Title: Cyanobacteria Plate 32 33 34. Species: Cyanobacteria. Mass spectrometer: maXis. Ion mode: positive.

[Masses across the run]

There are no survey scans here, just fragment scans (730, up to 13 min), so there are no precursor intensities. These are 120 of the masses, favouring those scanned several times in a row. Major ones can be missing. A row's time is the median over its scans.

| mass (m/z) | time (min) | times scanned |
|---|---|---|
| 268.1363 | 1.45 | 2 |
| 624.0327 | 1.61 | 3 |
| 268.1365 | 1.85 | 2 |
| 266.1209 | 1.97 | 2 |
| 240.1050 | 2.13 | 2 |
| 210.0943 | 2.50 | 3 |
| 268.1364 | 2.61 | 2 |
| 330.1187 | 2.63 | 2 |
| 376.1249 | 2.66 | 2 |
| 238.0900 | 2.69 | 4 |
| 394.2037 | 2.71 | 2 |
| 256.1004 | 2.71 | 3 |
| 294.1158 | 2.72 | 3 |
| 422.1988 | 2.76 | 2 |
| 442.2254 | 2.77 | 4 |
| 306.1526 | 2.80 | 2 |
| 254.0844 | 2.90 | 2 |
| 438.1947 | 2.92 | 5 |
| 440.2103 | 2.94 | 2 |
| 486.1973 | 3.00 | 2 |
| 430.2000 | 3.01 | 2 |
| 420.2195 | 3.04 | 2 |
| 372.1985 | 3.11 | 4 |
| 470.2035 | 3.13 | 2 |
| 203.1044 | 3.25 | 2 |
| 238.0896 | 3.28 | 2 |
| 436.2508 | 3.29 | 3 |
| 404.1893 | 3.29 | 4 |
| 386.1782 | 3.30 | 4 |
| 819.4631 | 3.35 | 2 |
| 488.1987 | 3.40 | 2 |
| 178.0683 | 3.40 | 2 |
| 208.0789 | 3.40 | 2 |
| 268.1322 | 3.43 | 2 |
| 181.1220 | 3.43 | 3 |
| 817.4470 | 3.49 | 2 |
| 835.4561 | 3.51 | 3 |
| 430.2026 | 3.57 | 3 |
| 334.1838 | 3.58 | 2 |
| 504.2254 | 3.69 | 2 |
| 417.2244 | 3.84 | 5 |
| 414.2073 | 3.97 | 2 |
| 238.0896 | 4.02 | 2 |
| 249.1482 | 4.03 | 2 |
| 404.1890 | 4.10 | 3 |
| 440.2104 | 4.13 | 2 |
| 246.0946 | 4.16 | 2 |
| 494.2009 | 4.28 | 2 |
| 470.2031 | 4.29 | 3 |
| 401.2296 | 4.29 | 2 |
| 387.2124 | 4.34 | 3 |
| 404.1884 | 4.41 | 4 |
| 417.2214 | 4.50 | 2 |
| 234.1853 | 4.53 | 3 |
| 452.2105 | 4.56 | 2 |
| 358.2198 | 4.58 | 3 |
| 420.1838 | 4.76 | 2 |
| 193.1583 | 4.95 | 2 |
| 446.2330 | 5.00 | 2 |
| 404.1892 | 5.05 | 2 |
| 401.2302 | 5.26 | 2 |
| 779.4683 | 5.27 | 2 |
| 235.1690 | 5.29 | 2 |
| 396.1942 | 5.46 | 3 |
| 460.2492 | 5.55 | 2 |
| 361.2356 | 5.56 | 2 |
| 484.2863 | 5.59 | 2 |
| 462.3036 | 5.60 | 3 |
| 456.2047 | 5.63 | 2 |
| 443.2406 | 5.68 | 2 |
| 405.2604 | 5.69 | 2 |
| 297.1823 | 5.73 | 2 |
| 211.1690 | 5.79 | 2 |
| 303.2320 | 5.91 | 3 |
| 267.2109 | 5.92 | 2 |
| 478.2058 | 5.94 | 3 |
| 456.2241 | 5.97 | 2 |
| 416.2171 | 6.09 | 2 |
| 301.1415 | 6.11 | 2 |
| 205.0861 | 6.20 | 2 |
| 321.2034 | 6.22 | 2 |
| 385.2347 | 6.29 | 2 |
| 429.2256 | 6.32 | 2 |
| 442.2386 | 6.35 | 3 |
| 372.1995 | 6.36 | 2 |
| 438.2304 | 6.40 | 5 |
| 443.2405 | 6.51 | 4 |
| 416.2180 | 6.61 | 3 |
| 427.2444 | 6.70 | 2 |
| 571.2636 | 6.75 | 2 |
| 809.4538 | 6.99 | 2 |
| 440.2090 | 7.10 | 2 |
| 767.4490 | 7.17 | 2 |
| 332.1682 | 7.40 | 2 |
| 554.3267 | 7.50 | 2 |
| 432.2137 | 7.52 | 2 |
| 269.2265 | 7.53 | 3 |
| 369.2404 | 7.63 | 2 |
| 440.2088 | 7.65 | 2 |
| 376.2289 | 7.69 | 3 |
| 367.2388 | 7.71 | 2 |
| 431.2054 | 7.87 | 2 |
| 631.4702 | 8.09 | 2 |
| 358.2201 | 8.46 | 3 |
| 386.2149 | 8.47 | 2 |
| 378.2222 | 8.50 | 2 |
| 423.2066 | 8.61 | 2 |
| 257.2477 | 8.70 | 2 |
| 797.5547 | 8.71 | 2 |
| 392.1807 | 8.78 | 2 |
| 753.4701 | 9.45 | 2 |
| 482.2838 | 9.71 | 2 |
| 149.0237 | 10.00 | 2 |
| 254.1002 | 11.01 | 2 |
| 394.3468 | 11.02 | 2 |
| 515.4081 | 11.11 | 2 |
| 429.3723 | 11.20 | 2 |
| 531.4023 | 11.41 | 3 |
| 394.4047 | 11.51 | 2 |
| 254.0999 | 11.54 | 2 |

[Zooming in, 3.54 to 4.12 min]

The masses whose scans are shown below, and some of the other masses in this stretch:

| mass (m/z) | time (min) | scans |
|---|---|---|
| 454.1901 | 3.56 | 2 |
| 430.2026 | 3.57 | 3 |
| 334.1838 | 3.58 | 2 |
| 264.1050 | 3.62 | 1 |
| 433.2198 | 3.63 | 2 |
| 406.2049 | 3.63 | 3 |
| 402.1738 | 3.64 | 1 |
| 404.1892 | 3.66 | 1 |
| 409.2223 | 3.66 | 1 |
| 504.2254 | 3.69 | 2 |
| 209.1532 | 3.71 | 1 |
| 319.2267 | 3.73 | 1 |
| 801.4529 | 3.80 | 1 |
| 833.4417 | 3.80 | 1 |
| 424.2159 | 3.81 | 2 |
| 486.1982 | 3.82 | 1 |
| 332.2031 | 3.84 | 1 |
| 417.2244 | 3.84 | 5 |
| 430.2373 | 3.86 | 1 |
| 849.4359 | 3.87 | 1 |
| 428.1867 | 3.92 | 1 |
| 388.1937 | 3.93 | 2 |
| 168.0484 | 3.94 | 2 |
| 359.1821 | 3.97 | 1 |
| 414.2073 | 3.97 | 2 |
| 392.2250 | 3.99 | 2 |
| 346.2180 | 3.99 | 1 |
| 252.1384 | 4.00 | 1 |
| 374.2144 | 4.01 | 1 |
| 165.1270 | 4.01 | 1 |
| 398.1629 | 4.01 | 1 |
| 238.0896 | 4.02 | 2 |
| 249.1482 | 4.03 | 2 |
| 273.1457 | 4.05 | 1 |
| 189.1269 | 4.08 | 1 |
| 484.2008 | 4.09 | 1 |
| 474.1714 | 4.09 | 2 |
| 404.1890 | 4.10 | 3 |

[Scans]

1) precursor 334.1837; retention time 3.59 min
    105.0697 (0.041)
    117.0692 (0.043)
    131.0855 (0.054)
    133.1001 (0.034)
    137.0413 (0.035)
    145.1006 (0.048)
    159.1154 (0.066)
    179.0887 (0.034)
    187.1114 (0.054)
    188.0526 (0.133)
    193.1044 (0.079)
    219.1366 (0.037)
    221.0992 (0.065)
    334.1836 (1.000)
Best ion formula, uncertain: C19H28NO2S+. Confidence 0.54.
Peak assignments: m/z 105.0697 C8H9+; m/z 117.0692 C9H9+; m/z 131.0855 C10H11+; m/z 133.1001 C10H13+; m/z 137.0413 C8H9S+; m/z 145.1006 C11H13+; m/z 179.0887 C11H15S+; m/z 187.1114 C13H15O+; m/z 188.0526 C11H10NS+; m/z 193.1044 C12H17S+; m/z 219.1366 C14H19O2+; m/z 221.0992 C13H17OS+; m/z 334.1836 C19H28NO2S+ precursor

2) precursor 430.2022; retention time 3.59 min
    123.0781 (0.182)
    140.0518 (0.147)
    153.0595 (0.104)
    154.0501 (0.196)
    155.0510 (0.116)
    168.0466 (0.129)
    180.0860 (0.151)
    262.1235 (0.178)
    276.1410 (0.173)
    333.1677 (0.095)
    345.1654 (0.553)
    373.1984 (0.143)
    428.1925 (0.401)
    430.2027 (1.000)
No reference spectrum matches. No formula scored well.

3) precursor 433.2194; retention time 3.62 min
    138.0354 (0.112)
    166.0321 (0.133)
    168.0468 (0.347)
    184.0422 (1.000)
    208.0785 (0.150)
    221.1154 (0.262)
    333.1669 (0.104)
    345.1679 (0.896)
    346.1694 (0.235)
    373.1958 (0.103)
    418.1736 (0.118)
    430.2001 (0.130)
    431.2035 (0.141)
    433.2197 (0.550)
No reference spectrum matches. No formula scored well. Losses from the precursor: C2H4O2 to 373.1958.

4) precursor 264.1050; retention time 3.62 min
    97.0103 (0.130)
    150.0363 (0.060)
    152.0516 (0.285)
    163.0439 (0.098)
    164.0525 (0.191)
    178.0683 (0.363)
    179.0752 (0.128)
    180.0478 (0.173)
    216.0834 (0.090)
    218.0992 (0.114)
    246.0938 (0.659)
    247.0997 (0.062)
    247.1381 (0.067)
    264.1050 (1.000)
Best ion formula, uncertain: C14H18NO2S+. Confidence 0.65.
Peak assignments: m/z 97.0103 C5H5S+; m/z 150.0363 C8H8NS+; m/z 163.0439 C9H9NS+•; m/z 164.0525 C9H10NS+; m/z 178.0683 C10H12NS+ (C4H6O2 lost); m/z 179.0752 C10H13NS+•; m/z 180.0478 C9H10NOS+ (C5H8O lost); m/z 216.0834 C13H14NS+ (CH4O2 lost); m/z 218.0992 C13H16NS+ (CH2O2 lost); m/z 246.0938 C14H16NOS+ (H2O lost); m/z 264.1050 C14H18NO2S+ precursor

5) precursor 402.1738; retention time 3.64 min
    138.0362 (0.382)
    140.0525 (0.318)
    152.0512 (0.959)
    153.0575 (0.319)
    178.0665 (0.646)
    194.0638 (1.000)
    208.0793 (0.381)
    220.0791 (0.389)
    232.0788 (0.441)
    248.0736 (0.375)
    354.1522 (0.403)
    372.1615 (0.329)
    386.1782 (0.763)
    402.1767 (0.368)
Best ion formula, uncertain: C22H28NO4S+. Confidence 0.64.
Peak assignments: m/z 138.0362 C7H8NS+; m/z 140.0525 C7H10NS+; m/z 194.0638 C10H12NOS+; m/z 208.0793 C11H14NOS+; m/z 220.0791 C12H14NOS+; m/z 232.0788 C13H14NOS+; m/z 248.0736 C13H14NO2S+; m/z 354.1522 C21H24NO2S+ (CH4O2 lost); m/z 372.1615 C21H26NO3S+ (CH2O lost); m/z 402.1767 C22H28NO4S+ precursor
Structure candidates for C22H27NO4S [M+H]+, most likely first: CCc1ccc(OC(C)C(=O)Nc2sc3c(c2C(=O)OC)CCC(C)C3)cc1: 38%; not listed: 62%

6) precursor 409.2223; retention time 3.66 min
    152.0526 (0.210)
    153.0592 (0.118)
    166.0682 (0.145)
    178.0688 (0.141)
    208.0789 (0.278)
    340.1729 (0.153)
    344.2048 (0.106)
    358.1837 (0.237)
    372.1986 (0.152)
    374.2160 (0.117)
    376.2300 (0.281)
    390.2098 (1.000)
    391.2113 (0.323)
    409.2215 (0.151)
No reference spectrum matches. No formula scored well.

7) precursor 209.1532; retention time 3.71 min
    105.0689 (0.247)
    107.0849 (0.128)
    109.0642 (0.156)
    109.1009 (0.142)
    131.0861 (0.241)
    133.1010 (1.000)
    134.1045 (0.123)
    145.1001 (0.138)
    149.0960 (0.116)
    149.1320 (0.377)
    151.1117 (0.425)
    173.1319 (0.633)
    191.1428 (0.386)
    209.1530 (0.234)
Composition C13H21O2+; not identified further. Confidence 1.00.
Peak assignments: m/z 105.0689 C8H9+; m/z 107.0849 C8H11+; m/z 109.0642 C7H9O+; m/z 109.1009 C8H13+; m/z 131.0861 C10H11+; m/z 133.1010 C10H13+ (C3H8O2 lost); m/z 145.1001 C11H13+; m/z 149.0960 C10H13O+ (C3H8O lost); m/z 149.1320 C11H17+ (C2H4O2 lost); m/z 151.1117 C10H15O+ (C3H6O lost); m/z 173.1319 C13H17+ (2 H2O lost); m/z 191.1428 C13H19O+ (H2O lost); m/z 209.1530 C13H21O2+ precursor

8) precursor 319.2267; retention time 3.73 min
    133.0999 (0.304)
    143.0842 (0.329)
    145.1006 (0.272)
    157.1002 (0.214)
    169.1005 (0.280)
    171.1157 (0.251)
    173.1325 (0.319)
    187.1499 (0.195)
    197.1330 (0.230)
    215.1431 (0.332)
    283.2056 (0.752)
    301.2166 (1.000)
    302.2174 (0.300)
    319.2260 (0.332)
Composition C20H31O3+; not identified further. Confidence 1.00.
Peak assignments: m/z 145.1006 C11H13+; m/z 157.1002 C12H13+; m/z 169.1005 C13H13+; m/z 171.1157 C13H15+; m/z 173.1325 C13H17+; m/z 215.1431 C15H19O+; m/z 283.2056 C20H27O+ (2 H2O lost); m/z 301.2166 C20H29O2+ (H2O lost); m/z 319.2260 C20H31O3+ precursor

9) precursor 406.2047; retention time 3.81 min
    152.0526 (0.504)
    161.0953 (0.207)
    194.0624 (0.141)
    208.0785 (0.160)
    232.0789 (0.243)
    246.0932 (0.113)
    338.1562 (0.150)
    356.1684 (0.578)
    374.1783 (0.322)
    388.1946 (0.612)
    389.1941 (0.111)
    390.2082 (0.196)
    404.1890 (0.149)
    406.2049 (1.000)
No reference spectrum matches. Candidate ion formulas, none certain: C22H32NO4S+, score 0.67. If right, neutral C22H31NO4S, [M+H]+. Under C22H32NO4S+: assigned ions: 388.1946 C22H30NO3S+, 374.1783 C21H28NO3S+, 356.1684 C21H26NO2S+, 338.1562 C21H24NOS+, 246.0932 C14H16NOS+, 232.0789 C13H14NOS+, 208.0785 C11H14NOS+, 194.0624 C10H12NOS+, 161.0953 C11H13O+. Losses from the precursor: H2O to 388.1946, CH4O to 374.1783.

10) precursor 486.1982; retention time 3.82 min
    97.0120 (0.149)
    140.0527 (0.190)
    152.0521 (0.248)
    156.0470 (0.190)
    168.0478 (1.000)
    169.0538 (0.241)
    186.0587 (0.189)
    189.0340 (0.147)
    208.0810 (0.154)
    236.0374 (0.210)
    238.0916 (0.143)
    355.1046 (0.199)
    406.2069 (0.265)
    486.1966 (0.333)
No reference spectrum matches. No formula scored well.

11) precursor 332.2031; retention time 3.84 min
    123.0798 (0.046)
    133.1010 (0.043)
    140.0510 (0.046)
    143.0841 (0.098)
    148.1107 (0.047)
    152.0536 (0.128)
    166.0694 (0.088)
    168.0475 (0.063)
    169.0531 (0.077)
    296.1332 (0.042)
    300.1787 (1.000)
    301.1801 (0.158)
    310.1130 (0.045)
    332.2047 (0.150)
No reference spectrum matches. Candidate ion formulas, none certain: C20H30NOS+, score 0.45.

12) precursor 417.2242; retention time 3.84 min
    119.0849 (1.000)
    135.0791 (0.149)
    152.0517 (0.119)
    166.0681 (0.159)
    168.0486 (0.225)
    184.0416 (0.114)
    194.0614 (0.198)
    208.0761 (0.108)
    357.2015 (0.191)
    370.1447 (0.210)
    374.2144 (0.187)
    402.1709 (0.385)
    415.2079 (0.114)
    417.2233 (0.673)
Composition C22H34NaO6+; not identified further. This scan alone may not settle the call.

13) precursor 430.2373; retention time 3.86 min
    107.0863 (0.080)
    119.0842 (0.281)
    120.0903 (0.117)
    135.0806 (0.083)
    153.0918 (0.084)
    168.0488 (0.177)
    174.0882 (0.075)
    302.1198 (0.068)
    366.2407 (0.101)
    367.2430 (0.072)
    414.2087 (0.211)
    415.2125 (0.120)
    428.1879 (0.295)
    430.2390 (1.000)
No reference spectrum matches. No formula scored well. Small ions: 153.0918 C9H13O2+, 107.0863 C8H11+.

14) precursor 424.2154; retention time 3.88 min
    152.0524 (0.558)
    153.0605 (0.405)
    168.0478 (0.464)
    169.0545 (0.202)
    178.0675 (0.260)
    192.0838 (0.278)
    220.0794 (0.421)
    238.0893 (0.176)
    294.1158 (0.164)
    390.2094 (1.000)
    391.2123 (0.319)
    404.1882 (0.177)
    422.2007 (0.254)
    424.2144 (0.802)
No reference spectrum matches. Candidate ion formulas, none certain: C22H34NO5S+, score 0.81. If right, neutral C22H33NO5S, [M+H]+. Under C22H34NO5S+: fragment formulas: 294.1158 C15H20NO3S+, 238.0893 C12H16NO2S+, 220.0794 C12H14NOS+, 192.0838 C11H14NS+, 178.0675 C10H12NS+.

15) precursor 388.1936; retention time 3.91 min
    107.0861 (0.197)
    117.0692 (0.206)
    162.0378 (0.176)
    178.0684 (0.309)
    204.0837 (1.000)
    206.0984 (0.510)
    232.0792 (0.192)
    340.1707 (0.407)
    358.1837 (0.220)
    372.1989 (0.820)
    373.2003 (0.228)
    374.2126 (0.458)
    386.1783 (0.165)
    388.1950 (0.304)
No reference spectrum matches. Candidate ion formulas, none certain: C22H30NO3S+, score 0.39. Losses from the precursor: CH2O to 358.1837. Small ions: 117.0692 C9H9+, 107.0861 C8H11+.

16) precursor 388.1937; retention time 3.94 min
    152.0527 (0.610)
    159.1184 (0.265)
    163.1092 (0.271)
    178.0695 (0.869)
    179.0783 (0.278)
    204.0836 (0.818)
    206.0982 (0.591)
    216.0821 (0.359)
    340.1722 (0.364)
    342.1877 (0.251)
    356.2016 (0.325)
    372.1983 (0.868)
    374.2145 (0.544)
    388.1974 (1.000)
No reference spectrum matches. No formula scored well. Losses from the precursor: CH2O2 to 342.1877.

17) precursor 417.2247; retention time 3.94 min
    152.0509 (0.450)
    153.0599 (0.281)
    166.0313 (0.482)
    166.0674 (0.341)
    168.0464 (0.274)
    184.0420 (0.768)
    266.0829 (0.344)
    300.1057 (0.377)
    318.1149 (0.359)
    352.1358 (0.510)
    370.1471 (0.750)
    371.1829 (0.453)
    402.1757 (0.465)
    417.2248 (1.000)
Composition C22H34NaO6+; not identified further. This scan alone may not settle the call. Much of the strong signal is not assigned to this ion.

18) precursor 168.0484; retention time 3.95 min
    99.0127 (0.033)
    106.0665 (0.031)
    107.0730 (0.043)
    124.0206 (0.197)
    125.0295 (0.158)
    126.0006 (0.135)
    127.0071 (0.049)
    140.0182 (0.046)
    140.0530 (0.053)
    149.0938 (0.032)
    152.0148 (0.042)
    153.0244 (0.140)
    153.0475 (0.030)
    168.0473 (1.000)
C8H10NOS+; most likely C8H9NOS as [M+H]+. No structure assigned. Confidence 0.75. Likely class: Azoles.
Peak assignments: m/z 107.0730 C7H9N+•; m/z 124.0206 C6H6NS+ (C2H4O lost); m/z 125.0295 C6H7NS+•; m/z 126.0006 C5H4NOS+ (C3H6 lost); m/z 140.0530 C7H10NS+ (CO lost); m/z 153.0244 C7H7NOS+•
Structure candidates for C8H9NOS [M+H]+, most likely first: 2-(2-methylcyclopropyl)-1,3-thiazole-5-carbaldehyde, CC1CC1c1ncc(C=O)s1: 9%; 2-(2-methylcyclopropyl)-1,3-thiazole-4-carbaldehyde, CC1CC1c1nc(C=O)cs1: 4%; 2-(cyclopropylmethyl)-1,3-thiazole-5-carbaldehyde, O=Cc1cnc(CC2CC2)s1: 3%; not listed: 84%

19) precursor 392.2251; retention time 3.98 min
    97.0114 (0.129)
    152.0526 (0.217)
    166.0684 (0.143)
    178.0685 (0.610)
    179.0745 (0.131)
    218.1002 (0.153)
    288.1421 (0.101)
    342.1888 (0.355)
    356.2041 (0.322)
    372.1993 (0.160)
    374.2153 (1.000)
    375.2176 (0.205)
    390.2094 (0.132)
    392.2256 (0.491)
Composition C22H34NO3S+; not identified further. Confidence 0.93.
Peak assignments: m/z 97.0114 C5H5S+; m/z 178.0685 C10H12NS+; m/z 218.1002 C13H16NS+; m/z 288.1421 C17H22NOS+; m/z 342.1888 C21H28NOS+; m/z 356.2041 C22H30NOS+ (2 H2O lost); m/z 374.2153 C22H32NO2S+ (H2O lost); m/z 392.2256 C22H34NO3S+ precursor

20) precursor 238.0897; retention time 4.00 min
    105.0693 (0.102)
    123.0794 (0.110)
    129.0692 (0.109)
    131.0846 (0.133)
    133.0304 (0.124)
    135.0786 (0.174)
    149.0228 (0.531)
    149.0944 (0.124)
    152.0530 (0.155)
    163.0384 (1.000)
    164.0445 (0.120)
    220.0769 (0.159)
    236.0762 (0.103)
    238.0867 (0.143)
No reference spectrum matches. No formula scored well. Small ions: 129.0692 C10H9+, 105.0693 C8H9+.

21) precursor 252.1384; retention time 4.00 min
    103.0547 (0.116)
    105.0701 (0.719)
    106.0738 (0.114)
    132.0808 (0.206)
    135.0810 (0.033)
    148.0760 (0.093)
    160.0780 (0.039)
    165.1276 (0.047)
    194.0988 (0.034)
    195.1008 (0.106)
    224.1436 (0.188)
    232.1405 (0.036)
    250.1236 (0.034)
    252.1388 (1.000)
C17H18NO+; most likely C17H17NO as [M+H]+. No structure assigned. Confidence 0.82.
Peak assignments: m/z 103.0547 C8H7+; m/z 105.0701 C8H9+; m/z 132.0808 C9H10N+; m/z 135.0810 C9H11O+; m/z 148.0760 C9H10NO+; m/z 224.1436 C16H18N+ (CO lost); m/z 252.1388 C17H18NO+ precursor

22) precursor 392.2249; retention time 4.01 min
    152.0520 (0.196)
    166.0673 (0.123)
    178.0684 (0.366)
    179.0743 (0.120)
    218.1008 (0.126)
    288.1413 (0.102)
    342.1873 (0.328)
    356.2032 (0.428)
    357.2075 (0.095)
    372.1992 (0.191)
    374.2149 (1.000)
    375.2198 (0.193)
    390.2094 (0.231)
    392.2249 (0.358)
Best ion formula, uncertain: C22H34NO3S+. Confidence 0.79.
Peak assignments: m/z 178.0684 C10H12NS+; m/z 218.1008 C13H16NS+; m/z 288.1413 C17H22NOS+; m/z 342.1873 C21H28NOS+; m/z 356.2032 C22H30NOS+ (2 H2O lost); m/z 374.2149 C22H32NO2S+ (H2O lost); m/z 392.2249 C22H34NO3S+ precursor

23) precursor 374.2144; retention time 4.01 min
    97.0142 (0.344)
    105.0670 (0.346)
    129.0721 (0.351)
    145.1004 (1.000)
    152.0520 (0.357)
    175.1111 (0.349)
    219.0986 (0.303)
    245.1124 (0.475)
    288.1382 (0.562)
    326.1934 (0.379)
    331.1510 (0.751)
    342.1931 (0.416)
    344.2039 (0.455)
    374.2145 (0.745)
Best ion formula, uncertain: C22H32NO2S+. This ion alone may not settle the call.

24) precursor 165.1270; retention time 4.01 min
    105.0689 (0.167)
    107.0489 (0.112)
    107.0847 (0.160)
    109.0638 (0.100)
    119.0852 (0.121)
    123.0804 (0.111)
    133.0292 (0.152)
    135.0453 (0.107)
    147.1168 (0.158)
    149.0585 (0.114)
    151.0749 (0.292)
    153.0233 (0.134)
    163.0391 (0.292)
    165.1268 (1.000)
C11H17O+; most likely C11H16O as [M+H]+. No structure assigned.

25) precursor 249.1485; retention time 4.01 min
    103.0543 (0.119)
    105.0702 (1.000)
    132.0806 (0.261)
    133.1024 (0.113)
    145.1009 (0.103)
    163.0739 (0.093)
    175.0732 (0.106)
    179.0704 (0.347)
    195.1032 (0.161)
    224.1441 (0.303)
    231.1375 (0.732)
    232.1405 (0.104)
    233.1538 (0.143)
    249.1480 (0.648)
Composition C15H21O3+; not identified further. Confidence 1.00.
Peak assignments: m/z 103.0543 C8H7+; m/z 105.0702 C8H9+; m/z 145.1009 C11H13+; m/z 179.0704 C10H11O3+ (C5H10 lost); m/z 231.1375 C15H19O2+ (H2O lost); m/z 249.1480 C15H21O3+ precursor

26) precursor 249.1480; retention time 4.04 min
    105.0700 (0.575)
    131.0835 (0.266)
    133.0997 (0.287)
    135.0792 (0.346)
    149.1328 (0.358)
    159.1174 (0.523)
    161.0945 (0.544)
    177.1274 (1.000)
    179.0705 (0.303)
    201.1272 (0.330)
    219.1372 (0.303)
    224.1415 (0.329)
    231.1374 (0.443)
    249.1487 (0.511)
Composition C15H21O3+; not identified further. Confidence 0.99.
Peak assignments: m/z 105.0700 C8H9+; m/z 149.1328 C11H17+; m/z 159.1174 C12H15+ (C3H6O3 lost); m/z 177.1274 C12H17O+ (C3H4O2 lost); m/z 179.0705 C10H11O3+ (C5H10 lost); m/z 201.1272 C14H17O+ (CH4O2 lost); m/z 219.1372 C14H19O2+ (CH2O lost); m/z 224.1415 C13H20O3+•; m/z 231.1374 C15H19O2+ (H2O lost); m/z 249.1487 C15H21O3+ precursor

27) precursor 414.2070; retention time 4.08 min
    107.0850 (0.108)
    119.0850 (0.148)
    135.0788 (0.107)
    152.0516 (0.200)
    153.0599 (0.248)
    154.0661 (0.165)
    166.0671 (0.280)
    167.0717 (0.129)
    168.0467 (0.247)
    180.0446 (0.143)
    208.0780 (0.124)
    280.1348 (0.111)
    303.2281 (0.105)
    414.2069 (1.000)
C24H29FNO4+; most likely C24H28FNO4 as [M+H]+. No structure assigned.

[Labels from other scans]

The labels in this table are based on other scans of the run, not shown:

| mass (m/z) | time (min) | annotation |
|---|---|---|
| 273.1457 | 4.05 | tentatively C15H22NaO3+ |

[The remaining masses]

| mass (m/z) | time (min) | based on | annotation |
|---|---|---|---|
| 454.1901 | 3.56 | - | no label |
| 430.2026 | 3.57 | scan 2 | no label |
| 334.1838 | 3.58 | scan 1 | tentatively C19H28NO2S+ |
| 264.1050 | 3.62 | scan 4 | tentatively C14H18NO2S+ |
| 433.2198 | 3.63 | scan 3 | no label |
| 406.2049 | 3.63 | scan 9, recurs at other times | no label (perhaps background, or a peak's tail) |
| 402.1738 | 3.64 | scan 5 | tentatively C22H28NO4S+ |
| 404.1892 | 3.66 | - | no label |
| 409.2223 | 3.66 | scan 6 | no label |
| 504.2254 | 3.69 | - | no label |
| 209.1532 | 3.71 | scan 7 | C13H21O2+ |
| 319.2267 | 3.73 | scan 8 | C20H31O3+ |
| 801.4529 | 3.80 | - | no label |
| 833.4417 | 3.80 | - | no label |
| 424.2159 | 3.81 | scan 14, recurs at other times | no label (perhaps background, or a peak's tail) |
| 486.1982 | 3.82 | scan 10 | no label |
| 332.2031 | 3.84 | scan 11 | no label |
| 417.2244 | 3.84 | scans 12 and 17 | probably C22H34NaO6+ |
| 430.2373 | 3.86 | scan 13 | no label |
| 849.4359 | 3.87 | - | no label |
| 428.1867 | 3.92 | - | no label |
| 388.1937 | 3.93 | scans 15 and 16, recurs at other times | no label (perhaps background, or a peak's tail) |
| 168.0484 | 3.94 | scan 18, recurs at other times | probably C8H9NOS [M+H]+ (perhaps background, or a peak's tail) |
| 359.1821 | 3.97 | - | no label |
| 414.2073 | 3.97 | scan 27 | probably C24H28FNO4 [M+H]+ |
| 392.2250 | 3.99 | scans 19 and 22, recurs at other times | C22H34NO3S+ (perhaps background, or a peak's tail) |
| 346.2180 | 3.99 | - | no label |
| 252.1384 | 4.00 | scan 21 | probably C17H17NO [M+H]+ |
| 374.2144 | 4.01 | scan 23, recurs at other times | tentatively C22H32NO2S+ (perhaps background, or a peak's tail) |
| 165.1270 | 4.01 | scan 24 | probably C11H16O [M+H]+ |
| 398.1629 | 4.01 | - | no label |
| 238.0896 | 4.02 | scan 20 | no label |
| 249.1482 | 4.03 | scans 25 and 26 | C15H21O3+ |
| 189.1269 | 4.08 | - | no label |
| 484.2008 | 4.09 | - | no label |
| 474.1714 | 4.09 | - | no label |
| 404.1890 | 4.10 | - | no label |